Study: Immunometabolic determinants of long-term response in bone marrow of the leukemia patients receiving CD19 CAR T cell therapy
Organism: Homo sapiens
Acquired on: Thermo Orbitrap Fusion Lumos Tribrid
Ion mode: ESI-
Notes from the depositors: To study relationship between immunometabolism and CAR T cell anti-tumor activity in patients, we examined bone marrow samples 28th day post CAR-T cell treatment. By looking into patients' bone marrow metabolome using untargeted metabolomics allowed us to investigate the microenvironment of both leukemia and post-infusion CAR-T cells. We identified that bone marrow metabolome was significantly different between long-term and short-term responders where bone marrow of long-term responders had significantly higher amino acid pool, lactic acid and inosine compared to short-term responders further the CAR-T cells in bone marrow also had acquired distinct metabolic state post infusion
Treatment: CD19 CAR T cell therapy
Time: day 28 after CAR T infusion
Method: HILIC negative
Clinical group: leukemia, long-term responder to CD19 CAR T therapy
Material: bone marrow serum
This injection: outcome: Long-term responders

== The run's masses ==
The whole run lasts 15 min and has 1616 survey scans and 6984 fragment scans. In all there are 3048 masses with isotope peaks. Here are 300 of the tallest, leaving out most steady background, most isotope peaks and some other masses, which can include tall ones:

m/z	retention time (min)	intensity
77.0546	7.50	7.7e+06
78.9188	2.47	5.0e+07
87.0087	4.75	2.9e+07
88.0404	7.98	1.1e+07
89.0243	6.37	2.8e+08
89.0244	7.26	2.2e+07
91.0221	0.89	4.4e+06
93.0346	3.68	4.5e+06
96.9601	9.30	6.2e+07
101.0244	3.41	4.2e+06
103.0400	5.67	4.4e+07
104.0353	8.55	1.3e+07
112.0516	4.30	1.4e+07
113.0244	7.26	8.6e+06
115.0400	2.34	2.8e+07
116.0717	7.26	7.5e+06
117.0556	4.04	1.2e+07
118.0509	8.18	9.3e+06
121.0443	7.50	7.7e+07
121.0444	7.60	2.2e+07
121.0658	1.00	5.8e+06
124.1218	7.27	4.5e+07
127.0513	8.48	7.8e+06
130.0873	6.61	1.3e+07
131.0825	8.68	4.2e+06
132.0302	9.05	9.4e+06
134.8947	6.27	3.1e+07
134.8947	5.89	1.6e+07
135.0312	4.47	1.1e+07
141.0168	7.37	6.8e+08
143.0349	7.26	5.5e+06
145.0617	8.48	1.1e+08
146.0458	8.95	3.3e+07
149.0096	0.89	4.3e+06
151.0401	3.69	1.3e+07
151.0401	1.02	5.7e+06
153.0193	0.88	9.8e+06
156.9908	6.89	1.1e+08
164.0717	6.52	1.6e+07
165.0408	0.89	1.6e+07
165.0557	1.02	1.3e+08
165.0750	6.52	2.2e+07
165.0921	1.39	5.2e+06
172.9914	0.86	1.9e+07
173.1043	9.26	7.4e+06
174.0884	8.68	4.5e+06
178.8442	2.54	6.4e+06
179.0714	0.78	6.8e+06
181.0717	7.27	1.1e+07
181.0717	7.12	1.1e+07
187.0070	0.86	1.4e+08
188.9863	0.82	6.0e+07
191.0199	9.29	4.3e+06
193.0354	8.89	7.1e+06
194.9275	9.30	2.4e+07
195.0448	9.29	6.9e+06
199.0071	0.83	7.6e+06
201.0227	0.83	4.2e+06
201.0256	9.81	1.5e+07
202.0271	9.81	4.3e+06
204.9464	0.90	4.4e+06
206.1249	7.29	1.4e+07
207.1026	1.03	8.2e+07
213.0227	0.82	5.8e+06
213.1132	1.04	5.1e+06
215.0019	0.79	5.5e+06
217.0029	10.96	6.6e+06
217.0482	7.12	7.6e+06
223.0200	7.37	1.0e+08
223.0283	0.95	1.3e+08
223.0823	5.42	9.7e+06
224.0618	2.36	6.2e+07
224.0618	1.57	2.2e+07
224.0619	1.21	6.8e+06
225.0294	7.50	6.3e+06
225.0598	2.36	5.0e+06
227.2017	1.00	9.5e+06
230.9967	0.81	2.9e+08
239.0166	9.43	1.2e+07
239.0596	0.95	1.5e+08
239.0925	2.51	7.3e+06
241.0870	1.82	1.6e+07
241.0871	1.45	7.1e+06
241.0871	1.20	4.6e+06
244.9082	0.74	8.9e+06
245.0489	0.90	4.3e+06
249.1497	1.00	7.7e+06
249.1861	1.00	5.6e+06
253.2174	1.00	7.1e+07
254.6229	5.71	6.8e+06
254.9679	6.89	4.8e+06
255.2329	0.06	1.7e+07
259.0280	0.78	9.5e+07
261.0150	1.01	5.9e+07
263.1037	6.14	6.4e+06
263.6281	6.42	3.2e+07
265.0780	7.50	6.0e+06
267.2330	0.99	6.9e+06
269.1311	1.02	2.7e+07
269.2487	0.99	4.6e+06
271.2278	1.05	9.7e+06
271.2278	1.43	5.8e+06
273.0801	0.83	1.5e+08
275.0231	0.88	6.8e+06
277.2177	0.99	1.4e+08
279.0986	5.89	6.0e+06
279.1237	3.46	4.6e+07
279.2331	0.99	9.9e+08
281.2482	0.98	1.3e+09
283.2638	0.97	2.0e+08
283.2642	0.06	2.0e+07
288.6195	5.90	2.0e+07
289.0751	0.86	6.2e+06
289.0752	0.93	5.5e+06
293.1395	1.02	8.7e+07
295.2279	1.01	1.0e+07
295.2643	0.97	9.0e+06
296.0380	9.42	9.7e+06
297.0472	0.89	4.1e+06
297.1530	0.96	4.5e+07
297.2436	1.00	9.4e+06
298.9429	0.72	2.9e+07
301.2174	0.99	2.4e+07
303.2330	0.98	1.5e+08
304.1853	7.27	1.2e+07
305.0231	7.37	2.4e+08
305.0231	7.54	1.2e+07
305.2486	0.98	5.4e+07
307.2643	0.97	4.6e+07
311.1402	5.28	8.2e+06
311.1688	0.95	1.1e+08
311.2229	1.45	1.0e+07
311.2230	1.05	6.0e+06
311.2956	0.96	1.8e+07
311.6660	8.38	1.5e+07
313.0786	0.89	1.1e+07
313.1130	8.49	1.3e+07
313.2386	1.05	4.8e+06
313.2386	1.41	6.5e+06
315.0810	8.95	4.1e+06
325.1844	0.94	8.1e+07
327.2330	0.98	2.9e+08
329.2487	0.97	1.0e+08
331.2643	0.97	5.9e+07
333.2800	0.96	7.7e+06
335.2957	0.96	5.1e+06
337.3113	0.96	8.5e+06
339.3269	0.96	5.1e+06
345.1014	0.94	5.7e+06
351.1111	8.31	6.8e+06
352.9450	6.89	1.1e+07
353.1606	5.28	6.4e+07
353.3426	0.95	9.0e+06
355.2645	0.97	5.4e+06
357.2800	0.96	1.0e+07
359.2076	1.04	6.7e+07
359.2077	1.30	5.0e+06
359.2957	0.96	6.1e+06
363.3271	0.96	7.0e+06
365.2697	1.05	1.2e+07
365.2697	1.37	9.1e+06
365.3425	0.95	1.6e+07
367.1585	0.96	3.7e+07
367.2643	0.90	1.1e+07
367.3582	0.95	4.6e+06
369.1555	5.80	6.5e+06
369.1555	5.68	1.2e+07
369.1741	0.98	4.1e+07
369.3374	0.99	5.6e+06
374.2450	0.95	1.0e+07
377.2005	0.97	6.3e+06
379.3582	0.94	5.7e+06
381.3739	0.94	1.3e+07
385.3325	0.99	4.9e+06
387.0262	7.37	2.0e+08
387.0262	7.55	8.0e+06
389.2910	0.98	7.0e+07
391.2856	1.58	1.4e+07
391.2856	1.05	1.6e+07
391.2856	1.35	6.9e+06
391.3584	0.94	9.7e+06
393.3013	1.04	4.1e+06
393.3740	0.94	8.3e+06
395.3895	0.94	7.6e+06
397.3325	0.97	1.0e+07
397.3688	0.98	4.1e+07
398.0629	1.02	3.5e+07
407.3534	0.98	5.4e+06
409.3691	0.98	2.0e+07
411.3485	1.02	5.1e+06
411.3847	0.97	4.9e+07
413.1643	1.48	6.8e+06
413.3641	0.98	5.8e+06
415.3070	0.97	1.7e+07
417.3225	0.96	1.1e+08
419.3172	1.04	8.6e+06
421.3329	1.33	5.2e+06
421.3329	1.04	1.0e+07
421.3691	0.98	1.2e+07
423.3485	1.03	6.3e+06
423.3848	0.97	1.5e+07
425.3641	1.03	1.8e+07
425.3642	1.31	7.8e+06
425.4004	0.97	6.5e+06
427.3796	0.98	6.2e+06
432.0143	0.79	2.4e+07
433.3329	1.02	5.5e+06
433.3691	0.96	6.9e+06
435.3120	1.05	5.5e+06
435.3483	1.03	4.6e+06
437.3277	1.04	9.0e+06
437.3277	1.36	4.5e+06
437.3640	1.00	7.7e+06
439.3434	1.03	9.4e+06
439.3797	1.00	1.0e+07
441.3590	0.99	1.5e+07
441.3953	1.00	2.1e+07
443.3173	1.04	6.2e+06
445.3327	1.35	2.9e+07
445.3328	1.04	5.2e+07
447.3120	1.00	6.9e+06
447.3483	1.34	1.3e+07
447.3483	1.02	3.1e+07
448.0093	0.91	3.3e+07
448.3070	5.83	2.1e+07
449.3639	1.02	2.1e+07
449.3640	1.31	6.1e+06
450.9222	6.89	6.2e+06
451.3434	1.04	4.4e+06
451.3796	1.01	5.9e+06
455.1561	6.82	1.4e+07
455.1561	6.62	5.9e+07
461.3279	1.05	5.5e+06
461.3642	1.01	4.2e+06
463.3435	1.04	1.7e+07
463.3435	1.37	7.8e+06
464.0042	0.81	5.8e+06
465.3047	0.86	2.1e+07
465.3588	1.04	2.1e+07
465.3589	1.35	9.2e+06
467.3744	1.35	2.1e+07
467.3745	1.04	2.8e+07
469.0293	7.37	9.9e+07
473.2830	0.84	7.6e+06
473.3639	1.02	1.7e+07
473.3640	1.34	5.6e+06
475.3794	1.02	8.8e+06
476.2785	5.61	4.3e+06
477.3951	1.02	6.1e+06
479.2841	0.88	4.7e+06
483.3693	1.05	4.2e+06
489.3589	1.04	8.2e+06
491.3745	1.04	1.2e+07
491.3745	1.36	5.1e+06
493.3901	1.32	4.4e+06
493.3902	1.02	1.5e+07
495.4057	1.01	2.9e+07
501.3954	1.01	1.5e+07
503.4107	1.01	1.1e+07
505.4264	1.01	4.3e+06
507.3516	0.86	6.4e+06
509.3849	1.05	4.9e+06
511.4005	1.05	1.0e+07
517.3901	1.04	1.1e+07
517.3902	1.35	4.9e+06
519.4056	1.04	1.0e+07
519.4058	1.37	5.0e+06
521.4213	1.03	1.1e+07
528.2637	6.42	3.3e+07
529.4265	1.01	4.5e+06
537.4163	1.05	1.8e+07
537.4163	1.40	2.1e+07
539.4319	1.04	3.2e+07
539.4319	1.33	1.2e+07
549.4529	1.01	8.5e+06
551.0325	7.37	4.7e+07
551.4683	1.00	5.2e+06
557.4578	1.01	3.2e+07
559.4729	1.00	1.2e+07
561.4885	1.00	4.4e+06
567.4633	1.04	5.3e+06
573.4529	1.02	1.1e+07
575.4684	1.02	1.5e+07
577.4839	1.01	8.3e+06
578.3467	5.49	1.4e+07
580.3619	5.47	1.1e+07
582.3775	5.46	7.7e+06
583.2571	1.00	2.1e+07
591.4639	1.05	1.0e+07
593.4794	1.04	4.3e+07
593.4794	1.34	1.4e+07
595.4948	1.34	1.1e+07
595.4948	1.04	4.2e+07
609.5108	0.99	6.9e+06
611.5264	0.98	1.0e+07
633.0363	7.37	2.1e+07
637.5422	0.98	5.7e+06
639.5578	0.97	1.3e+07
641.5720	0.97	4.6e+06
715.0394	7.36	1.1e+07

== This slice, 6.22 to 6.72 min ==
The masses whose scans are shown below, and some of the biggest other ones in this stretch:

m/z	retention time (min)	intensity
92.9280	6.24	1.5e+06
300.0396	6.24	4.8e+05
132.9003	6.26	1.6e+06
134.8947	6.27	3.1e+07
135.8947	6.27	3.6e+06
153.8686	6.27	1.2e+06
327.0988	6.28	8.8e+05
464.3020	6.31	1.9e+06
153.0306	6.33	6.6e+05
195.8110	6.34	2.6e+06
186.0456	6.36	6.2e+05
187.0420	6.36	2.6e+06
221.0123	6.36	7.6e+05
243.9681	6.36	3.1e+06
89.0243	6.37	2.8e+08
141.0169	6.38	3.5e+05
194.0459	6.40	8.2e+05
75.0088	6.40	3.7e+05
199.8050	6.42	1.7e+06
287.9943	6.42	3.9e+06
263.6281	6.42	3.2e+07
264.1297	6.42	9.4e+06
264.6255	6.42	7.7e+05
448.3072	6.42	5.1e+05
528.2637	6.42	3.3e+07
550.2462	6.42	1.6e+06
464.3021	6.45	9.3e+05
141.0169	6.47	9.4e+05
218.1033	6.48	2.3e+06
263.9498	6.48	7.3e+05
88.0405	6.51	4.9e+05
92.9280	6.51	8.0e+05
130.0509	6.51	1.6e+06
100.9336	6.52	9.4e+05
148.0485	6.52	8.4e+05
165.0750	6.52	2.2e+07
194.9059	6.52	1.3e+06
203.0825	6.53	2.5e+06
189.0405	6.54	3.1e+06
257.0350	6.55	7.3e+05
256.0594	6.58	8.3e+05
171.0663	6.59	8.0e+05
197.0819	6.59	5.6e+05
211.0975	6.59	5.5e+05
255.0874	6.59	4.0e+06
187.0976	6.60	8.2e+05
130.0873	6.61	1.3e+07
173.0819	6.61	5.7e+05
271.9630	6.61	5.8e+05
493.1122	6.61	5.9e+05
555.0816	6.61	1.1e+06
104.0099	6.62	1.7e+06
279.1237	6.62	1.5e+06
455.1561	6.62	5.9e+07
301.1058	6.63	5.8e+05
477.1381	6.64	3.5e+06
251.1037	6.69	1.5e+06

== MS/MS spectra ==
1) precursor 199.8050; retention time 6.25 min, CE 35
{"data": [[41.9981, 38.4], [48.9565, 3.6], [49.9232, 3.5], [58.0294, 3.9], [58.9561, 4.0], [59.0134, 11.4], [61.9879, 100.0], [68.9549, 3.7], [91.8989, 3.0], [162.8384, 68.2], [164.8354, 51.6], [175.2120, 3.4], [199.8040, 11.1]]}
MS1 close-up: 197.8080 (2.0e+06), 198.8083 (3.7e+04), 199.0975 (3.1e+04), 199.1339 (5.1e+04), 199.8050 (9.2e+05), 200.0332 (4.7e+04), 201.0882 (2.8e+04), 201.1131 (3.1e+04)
Reads as inorganic or metal-containing ion. Estimated probability 0.80.

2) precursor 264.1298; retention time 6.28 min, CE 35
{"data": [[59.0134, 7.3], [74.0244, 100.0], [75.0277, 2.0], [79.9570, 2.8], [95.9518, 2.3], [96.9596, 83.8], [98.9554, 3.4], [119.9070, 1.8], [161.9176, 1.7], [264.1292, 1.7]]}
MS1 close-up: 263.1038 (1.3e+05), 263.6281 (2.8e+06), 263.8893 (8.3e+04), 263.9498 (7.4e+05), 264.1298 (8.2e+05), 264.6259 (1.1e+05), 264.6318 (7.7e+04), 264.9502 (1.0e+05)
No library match. Formula: undetermined. Low-mass fragments fit 59.0134 C2H3O2-. The spectrum may be mixed.

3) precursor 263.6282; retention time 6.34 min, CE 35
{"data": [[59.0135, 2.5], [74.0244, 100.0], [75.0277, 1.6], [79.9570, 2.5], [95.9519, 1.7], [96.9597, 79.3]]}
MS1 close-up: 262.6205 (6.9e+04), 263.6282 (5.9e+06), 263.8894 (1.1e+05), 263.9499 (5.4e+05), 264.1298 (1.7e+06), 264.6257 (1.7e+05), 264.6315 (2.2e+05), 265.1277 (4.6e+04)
Reads as multiply charged ion. Another ion of the same compound would help confirm this. Estimated probability 0.90.

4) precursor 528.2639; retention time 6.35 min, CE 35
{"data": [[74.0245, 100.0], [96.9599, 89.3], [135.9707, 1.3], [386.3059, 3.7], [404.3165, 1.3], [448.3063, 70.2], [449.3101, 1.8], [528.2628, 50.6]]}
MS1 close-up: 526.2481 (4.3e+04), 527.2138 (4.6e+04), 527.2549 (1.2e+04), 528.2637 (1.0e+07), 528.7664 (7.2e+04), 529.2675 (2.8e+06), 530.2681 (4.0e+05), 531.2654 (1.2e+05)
Tentatively CC(CCC(=O)NCC(=O)O)C1CCC2C3C(O)CC4CC(OS(=O)(=O)O)CCC4(C)C3CCC12C or a related isomer (C26H43NO8S, [M-H]-). Estimated probability 0.51. Class: Steroids and steroid derivatives.
Assigned peaks: 528.2628 = C26H42NO8S- precursor; 96.9599 = HO4S-; 74.0245 = C2H4NO2-
Ranked candidates for C26H43NO8S [M-H]-: CC(CCC(=O)NCC(=O)O)C1CCC2C3C(O)CC4CC(OS(=O)(=O)O)CCC4(C)C3CCC12C 0.15; glycochenodeoxycholic acid 7-sulfate, CC(CCC(=O)NCC(=O)O)C1CCC2C3C(OS(=O)(=O)O)CC4CC(O)CCC4(C)C3CCC12C 0.12; glycodeoxycholic acid 3-sulfate, CC(CCC(=O)NCC(=O)O)C1CCC2C3CCC4CC(OS(=O)(=O)O)CCC4(C)C3CC(O)C12C 0.05; something else 0.68

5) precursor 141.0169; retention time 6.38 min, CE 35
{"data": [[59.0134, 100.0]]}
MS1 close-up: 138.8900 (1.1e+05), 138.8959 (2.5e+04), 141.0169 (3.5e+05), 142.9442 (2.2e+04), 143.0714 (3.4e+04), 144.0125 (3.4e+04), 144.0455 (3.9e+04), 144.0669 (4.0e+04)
Composition C4H6NaO4-; not identified further. Another ion of the same compound would help confirm this. Estimated probability 0.91.
Assigned peaks: 59.0134 = C2H3O2-

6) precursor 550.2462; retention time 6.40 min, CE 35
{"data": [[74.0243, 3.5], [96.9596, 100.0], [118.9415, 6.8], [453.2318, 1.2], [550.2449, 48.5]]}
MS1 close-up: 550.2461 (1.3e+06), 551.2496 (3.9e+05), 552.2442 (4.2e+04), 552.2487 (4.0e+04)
Elutes with scan 4, and together they fit one molecule, C26H43NO8S, as [M-H]- there and [M+Na-2H]- here. The ion is then C26H41NNaO8S-.
Assigned peaks: 550.2449 = C26H41NNaO8S- precursor; 96.9596 = HO4S-

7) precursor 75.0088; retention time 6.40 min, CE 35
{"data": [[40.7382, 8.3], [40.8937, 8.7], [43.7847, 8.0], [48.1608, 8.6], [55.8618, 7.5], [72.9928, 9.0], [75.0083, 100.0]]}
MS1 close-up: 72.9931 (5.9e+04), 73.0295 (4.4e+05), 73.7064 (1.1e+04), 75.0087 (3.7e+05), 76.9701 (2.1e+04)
Composition C2H3O3-; not identified further. A better scan would help confirm this.

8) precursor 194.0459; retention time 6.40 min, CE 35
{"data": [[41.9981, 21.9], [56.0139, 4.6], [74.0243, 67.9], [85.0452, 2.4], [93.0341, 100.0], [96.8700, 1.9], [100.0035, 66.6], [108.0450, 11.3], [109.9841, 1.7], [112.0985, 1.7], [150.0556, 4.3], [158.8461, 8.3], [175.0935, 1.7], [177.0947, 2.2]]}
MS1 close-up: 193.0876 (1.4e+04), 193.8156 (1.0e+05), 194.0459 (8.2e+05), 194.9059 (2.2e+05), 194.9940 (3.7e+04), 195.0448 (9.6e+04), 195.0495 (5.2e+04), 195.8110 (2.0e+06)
Composition C9H8NO4-; not identified further. Estimated probability 1.00. Class: Carboxylic acids and derivatives.
Assigned peaks: 150.0556 = C8H8NO2-; 108.0450 = C6H6NO-; 100.0035 = C3H2NO3-; 93.0341 = C6H5O-; 74.0243 = C2H4NO2-; 56.0139 = C2H2NO-; 41.9981 = CNO-

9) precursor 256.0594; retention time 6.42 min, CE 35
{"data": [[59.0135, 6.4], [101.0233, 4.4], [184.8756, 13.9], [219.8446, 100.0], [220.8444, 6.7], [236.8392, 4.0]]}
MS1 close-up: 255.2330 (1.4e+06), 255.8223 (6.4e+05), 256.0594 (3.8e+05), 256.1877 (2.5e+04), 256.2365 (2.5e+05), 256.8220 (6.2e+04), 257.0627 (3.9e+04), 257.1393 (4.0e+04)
Reads as inorganic or metal-containing ion. Estimated probability 0.80. The spectrum may be mixed.

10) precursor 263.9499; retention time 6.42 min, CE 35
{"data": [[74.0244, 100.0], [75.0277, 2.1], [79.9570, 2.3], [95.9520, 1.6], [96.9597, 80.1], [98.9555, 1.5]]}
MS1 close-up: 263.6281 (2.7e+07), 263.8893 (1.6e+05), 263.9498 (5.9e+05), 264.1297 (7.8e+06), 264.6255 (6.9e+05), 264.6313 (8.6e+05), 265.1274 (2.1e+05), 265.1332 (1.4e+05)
Reads as inorganic or metal-containing ion. A better scan would help confirm this. Estimated probability 0.78. The spectrum may be mixed.

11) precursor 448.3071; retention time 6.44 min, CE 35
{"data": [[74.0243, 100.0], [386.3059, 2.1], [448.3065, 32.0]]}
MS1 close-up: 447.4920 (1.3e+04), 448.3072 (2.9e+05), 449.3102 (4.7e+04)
[M-H]- of C26H43NO5; probably Glycoursodeoxycholic acid, CC(CCC(=O)NCC(=O)O)C1CCC2C3C(O)CC4CC(O)CCC4(C)C3CCC12C or a near isomer. Estimated probability 0.84.
Assigned peaks: 448.3065 = C26H42NO5- precursor; 74.0243 = C2H4NO2-

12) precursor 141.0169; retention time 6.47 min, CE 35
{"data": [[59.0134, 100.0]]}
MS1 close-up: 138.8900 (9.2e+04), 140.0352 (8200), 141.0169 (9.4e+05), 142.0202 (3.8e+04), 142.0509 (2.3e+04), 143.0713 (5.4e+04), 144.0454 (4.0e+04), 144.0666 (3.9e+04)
Composition C4H6NaO4-; not identified further. Another ion of the same compound would help confirm this. Estimated probability 0.93.
Assigned peaks: 59.0134 = C2H3O2-

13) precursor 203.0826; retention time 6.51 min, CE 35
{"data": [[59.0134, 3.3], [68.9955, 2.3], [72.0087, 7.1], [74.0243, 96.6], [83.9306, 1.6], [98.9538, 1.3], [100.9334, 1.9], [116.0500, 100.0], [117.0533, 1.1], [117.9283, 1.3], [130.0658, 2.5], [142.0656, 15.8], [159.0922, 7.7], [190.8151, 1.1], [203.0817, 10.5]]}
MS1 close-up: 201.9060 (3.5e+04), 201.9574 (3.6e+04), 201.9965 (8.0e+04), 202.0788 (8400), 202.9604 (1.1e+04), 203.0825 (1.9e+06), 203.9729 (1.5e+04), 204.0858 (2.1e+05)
Ion C11H11N2O2-, likely [M-H]- of C11H12N2O2; structure open. Estimated probability 0.98. Class: Indoles and derivatives.
Assigned peaks: 203.0817 = C11H11N2O2- precursor; 159.0922 = C10H11N2-; 142.0656 = C10H8N-; 116.0500 = C8H6N-; 74.0243 = C2H4NO2-; 72.0087 = C2H2NO2-

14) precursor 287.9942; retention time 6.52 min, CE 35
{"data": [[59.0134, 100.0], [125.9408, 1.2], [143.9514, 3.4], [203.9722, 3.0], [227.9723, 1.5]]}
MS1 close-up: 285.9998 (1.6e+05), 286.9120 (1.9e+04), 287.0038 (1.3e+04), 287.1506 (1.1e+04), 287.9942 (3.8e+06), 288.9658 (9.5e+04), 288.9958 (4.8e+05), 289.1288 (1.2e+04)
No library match. Ranked ion formulas (unconfirmed): C8H8N3O5P2-, score 0.48. Low-mass fragments fit 59.0134 C2H3O2-.

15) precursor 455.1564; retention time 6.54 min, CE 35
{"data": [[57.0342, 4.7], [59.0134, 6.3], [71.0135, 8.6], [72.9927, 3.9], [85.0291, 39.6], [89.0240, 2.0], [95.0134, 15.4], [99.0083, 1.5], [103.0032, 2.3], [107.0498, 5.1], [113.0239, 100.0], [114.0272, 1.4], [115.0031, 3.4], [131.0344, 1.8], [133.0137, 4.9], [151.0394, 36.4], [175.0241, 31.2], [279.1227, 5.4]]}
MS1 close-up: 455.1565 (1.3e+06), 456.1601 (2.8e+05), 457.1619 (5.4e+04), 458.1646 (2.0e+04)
Ion C21H27O11-, likely [M-H]- of C21H28O11; structure open. Estimated probability 0.97.
Assigned peaks: 279.1227 = C15H19O5-; 175.0241 = C6H7O6-; 151.0394 = C8H7O3-; 133.0137 = C4H5O5-; 113.0239 = C5H5O3-; 107.0498 = C7H7O-; 95.0134 = C5H3O2-; 85.0291 = C4H5O2-; 71.0135 = C3H3O2-; 59.0134 = C2H3O2-; 57.0342 = C3H5O-

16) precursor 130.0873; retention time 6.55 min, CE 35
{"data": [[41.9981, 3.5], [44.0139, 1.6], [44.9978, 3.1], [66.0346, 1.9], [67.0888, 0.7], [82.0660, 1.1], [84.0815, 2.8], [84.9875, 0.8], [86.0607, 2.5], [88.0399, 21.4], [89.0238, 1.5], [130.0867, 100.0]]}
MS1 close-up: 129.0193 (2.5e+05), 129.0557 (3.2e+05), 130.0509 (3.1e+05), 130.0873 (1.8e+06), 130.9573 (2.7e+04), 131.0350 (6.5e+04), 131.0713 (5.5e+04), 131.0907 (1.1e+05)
Composition C6H12NO2-; not identified further. Estimated probability 1.00. Class: Carboxylic acids and derivatives.
Assigned peaks: 130.0867 = C6H12NO2- precursor; 88.0399 = C3H6NO2-; 86.0607 = C4H8NO-; 84.0815 = C5H10N-; 82.0660 = C5H8N-; 66.0346 = C4H4N-; 44.9978 = CHO2-; 44.0139 = CH2NO-; 41.9981 = CNO-

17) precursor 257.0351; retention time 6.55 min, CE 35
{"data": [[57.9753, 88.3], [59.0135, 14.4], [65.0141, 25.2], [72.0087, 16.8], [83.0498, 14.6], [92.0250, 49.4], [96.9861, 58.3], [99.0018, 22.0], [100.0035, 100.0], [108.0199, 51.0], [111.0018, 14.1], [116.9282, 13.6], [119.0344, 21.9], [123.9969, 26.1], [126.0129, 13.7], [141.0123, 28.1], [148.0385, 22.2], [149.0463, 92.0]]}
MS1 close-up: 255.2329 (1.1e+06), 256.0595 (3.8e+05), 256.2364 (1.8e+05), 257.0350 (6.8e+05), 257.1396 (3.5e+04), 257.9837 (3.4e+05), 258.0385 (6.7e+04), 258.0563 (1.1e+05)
Composition C8H9N4O4S-; not identified further. Estimated probability 0.99. Class: Carboxylic acids and derivatives.
Assigned peaks: 149.0463 = C6H5N4O-; 148.0385 = C6H4N4O-•; 141.0123 = C5H5N2OS-; 126.0129 = C4H4N3S-; 123.9969 = C4H2N3S-; 119.0344 = C4H7O4-; 111.0018 = C4H3N2S-; 108.0199 = C4H2N3O-; 100.0035 = C3H2NO3-; 99.0018 = C3H3N2S-; 96.9861 = C3HN2S-; 92.0250 = C4H2N3-; 83.0498 = C5H7O-; 72.0087 = C2H2NO2-; 65.0141 = C3HN2-; 59.0135 = C2H3O2-; 57.9753 = CNS-

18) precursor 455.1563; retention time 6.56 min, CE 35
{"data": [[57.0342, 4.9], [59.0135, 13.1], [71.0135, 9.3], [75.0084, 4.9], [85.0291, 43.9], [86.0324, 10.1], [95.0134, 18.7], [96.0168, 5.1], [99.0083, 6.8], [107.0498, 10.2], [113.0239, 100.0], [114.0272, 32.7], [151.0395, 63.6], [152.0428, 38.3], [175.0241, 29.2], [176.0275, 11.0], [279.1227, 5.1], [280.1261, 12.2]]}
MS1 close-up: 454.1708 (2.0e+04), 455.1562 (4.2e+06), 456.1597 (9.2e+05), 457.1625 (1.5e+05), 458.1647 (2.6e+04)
Ion C21H27O11-, likely [M-H]- of C21H28O11; structure open. Estimated probability 0.97.
Assigned peaks: 279.1227 = C15H19O5-; 175.0241 = C6H7O6-; 151.0395 = C8H7O3-; 113.0239 = C5H5O3-; 107.0498 = C7H7O-; 99.0083 = C4H3O3-; 95.0134 = C5H3O2-; 85.0291 = C4H5O2-; 75.0084 = C2H3O3-; 71.0135 = C3H3O2-; 59.0135 = C2H3O2-; 57.0342 = C3H5O-

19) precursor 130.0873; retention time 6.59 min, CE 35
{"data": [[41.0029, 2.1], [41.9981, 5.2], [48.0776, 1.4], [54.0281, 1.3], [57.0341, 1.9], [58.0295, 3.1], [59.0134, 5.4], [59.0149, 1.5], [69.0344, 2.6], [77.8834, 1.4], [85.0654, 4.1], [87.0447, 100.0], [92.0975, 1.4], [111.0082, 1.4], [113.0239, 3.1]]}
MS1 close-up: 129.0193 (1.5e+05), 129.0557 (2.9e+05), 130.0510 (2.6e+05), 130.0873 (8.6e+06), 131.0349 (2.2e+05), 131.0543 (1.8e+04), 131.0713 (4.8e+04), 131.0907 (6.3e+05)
Composition C6H12NO2-; not identified further. Estimated probability 1.00.
Assigned peaks: 87.0447 = C4H7O2-; 85.0654 = C5H9O-; 59.0134 = C2H3O2-; 41.9981 = CNO-

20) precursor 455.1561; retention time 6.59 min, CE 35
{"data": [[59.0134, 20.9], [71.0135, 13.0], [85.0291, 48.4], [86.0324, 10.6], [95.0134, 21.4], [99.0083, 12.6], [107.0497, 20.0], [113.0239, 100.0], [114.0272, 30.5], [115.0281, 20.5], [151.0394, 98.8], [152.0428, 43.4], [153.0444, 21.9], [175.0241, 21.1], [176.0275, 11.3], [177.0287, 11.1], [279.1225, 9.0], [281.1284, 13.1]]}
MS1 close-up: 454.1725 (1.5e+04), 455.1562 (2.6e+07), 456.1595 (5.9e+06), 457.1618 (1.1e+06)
Ion C21H27O11-, likely [M-H]- of C21H28O11; structure open. Estimated probability 0.95.
Assigned peaks: 279.1225 = C15H19O5-; 175.0241 = C6H7O6-; 151.0394 = C8H7O3-; 113.0239 = C5H5O3-; 107.0497 = C7H7O-; 99.0083 = C4H3O3-; 95.0134 = C5H3O2-; 85.0291 = C4H5O2-; 71.0135 = C3H3O2-; 59.0134 = C2H3O2-

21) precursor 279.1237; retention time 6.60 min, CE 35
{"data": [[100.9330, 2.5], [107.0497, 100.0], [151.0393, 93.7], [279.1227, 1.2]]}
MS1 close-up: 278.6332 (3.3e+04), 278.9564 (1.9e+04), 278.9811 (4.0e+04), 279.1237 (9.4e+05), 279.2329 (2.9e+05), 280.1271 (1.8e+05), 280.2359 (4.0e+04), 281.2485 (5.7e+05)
Ion C15H19O5-, likely [M-H]- of C15H20O5; structure open. Estimated probability 0.91. Class: Benzene and substituted derivatives.
Assigned peaks: 279.1227 = C15H19O5- precursor; 151.0393 = C8H7O3-; 107.0497 = C7H7O-
Ranked candidates for C15H20O5 [M-H]-: Cc1ccc(C(=O)O)c(OCCCC(C)(C)C(=O)O)c1 (in silico) 0.07; 3-(4-carboxy-4-methylpentoxy)-4-methylbenzoic acid, Cc1ccc(C(=O)O)cc1OCCCC(C)(C)C(=O)O 0.04; something else 0.89

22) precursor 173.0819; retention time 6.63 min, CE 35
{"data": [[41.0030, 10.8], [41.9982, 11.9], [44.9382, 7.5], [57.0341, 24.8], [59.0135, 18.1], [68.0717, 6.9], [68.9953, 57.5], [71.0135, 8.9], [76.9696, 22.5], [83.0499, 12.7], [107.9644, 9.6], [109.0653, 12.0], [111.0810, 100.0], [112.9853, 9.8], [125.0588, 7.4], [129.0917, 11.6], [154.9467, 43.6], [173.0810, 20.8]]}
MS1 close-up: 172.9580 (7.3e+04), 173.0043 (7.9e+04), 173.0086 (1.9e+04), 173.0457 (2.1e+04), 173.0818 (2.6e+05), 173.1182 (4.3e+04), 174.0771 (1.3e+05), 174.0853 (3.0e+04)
Composition C8H13O4-; not identified further. Estimated probability 1.00.
Assigned peaks: 173.0810 = C8H13O4- precursor; 129.0917 = C7H13O2-; 111.0810 = C7H11O-; 109.0653 = C7H9O-; 83.0499 = C5H7O-; 71.0135 = C3H3O2-; 59.0135 = C2H3O2-; 57.0341 = C3H5O-; 41.0030 = C2HO-

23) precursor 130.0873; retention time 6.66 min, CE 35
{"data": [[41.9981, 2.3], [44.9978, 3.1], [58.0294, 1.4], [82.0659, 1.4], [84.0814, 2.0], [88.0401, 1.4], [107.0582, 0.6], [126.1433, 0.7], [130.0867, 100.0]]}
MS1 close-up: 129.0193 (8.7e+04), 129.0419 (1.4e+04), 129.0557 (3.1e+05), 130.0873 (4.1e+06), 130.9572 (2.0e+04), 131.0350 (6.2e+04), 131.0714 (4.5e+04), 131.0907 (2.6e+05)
Composition C6H12NO2-; not identified further. Estimated probability 1.00. Class: Carboxylic acids and derivatives.
Assigned peaks: 130.0867 = C6H12NO2- precursor; 88.0401 = C3H6NO2-; 84.0814 = C5H10N-; 82.0659 = C5H8N-; 58.0294 = C2H4NO-; 44.9978 = CHO2-; 41.9981 = CNO-

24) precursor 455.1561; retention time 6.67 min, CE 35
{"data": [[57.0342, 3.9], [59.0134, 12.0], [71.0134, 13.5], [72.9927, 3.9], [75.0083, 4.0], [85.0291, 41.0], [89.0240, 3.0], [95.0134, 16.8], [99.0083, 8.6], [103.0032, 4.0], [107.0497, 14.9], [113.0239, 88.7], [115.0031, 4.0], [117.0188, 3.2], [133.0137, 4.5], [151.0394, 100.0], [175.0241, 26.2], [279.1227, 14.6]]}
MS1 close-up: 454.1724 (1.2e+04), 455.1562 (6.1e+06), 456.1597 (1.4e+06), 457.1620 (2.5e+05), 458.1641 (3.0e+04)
Ion C21H27O11-, likely [M-H]- of C21H28O11; structure open. Estimated probability 0.97.
Assigned peaks: 279.1227 = C15H19O5-; 175.0241 = C6H7O6-; 151.0394 = C8H7O3-; 133.0137 = C4H5O5-; 115.0031 = C4H3O4-; 113.0239 = C5H5O3-; 107.0497 = C7H7O-; 99.0083 = C4H3O3-; 95.0134 = C5H3O2-; 85.0291 = C4H5O2-; 75.0083 = C2H3O3-; 71.0134 = C3H3O2-; 59.0134 = C2H3O2-

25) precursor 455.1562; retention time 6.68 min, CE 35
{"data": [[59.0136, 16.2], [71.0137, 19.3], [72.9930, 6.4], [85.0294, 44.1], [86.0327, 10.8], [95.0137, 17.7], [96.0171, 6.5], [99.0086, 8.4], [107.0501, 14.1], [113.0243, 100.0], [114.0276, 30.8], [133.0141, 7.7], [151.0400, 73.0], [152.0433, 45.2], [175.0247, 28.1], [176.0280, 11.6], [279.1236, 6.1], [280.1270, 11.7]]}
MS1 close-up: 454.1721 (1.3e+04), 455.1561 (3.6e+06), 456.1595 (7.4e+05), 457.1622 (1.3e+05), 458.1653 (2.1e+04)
Ion C21H27O11-, likely [M-H]- of C21H28O11; structure open. Estimated probability 0.97.
Assigned peaks: 175.0247 = C6H7O6-; 151.0400 = C8H7O3-; 133.0141 = C4H5O5-; 113.0243 = C5H5O3-; 107.0501 = C7H7O-; 99.0086 = C4H3O3-; 95.0137 = C5H3O2-; 85.0294 = C4H5O2-; 72.9930 = C2HO3-; 71.0137 = C3H3O2-; 59.0136 = C2H3O2-

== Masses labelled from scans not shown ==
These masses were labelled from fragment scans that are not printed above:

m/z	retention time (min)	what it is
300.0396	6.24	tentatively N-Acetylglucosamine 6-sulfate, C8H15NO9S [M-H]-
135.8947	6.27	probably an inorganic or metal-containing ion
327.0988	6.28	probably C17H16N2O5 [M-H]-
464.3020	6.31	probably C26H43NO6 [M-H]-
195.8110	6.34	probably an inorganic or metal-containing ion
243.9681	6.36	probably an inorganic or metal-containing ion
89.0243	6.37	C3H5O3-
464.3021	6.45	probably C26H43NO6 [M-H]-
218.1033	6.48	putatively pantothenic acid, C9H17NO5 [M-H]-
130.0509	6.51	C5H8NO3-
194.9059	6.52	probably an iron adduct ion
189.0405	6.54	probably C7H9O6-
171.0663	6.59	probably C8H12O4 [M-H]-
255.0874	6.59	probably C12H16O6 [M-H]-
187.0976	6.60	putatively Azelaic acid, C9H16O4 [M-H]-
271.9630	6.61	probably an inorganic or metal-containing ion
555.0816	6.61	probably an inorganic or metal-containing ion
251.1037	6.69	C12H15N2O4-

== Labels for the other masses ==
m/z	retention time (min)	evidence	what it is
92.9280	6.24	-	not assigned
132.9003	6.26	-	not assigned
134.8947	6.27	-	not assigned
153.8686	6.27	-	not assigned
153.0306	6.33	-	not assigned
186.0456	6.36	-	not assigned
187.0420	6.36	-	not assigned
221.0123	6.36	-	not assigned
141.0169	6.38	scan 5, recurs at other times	probably C4H6NaO4- (perhaps background, or a peak's tail)
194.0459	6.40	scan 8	C9H8NO4-
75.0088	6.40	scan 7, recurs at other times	probably C2H3O3- (perhaps background, or a peak's tail)
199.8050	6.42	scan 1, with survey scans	probably an isotope peak of 197.8080
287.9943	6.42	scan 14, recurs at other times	not assigned (perhaps background, or a peak's tail)
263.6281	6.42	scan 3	probably a multiply charged ion
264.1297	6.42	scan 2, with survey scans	probably an isotope peak of 263.6281
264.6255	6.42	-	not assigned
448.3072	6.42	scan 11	likely Glycoursodeoxycholic acid or an isomer, C26H43NO5 [M-H]-
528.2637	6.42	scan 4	tentatively CC(CCC(=O)NCC(=O)O)C1CCC2C3C(O)CC4CC(OS(=O)(=O)O)CCC4(C)C3CCC12C or an isomer, C26H43NO8S [M-H]-
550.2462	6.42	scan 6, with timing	probably [M+Na-2H]- of the molecule that gives 528.2637 (C26H43NO8S)
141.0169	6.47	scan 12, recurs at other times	probably C4H6NaO4- (perhaps background, or a peak's tail)
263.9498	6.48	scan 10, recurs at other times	probably an inorganic or metal-containing ion (perhaps background, or a peak's tail)
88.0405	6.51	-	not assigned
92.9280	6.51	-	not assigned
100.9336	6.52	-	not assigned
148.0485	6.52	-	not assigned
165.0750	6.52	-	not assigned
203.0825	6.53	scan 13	probably C11H12N2O2 [M-H]-
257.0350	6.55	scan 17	C8H9N4O4S-
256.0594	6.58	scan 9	probably an inorganic or metal-containing ion
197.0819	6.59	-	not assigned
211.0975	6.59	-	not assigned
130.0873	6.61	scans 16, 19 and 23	C6H12NO2-
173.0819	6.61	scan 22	C8H13O4-
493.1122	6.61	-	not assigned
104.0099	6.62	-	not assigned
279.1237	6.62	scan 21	probably C15H20O5 [M-H]-
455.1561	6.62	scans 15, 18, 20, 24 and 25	probably C21H28O11 [M-H]-
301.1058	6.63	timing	probably [M+Na-2H]- of the molecule that gives 279.1237 (C15H20O5)
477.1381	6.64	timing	probably [M+Na-2H]- of the molecule that gives 455.1561 (C21H28O11)

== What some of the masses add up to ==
- At 6.42 min, 2 masses probably come from one molecule, tentatively CC(CCC(=O)NCC(=O)O)C1CCC2C3C(O)CC4CC(OS(=O)(=O)O)CCC4(C)C3CCC12C or an isomer (C26H43NO8S): 528.2637 [M-H]- and 550.2462 [M+Na-2H]-.
- At 6.62 min, 2 masses probably come from one molecule, C21H28O11: 455.1561 [M-H]- and 477.1381 [M+Na-2H]-.
- At 6.62 min, 2 masses probably come from one molecule, C15H20O5: 279.1237 [M-H]- and 301.1058 [M+Na-2H]-.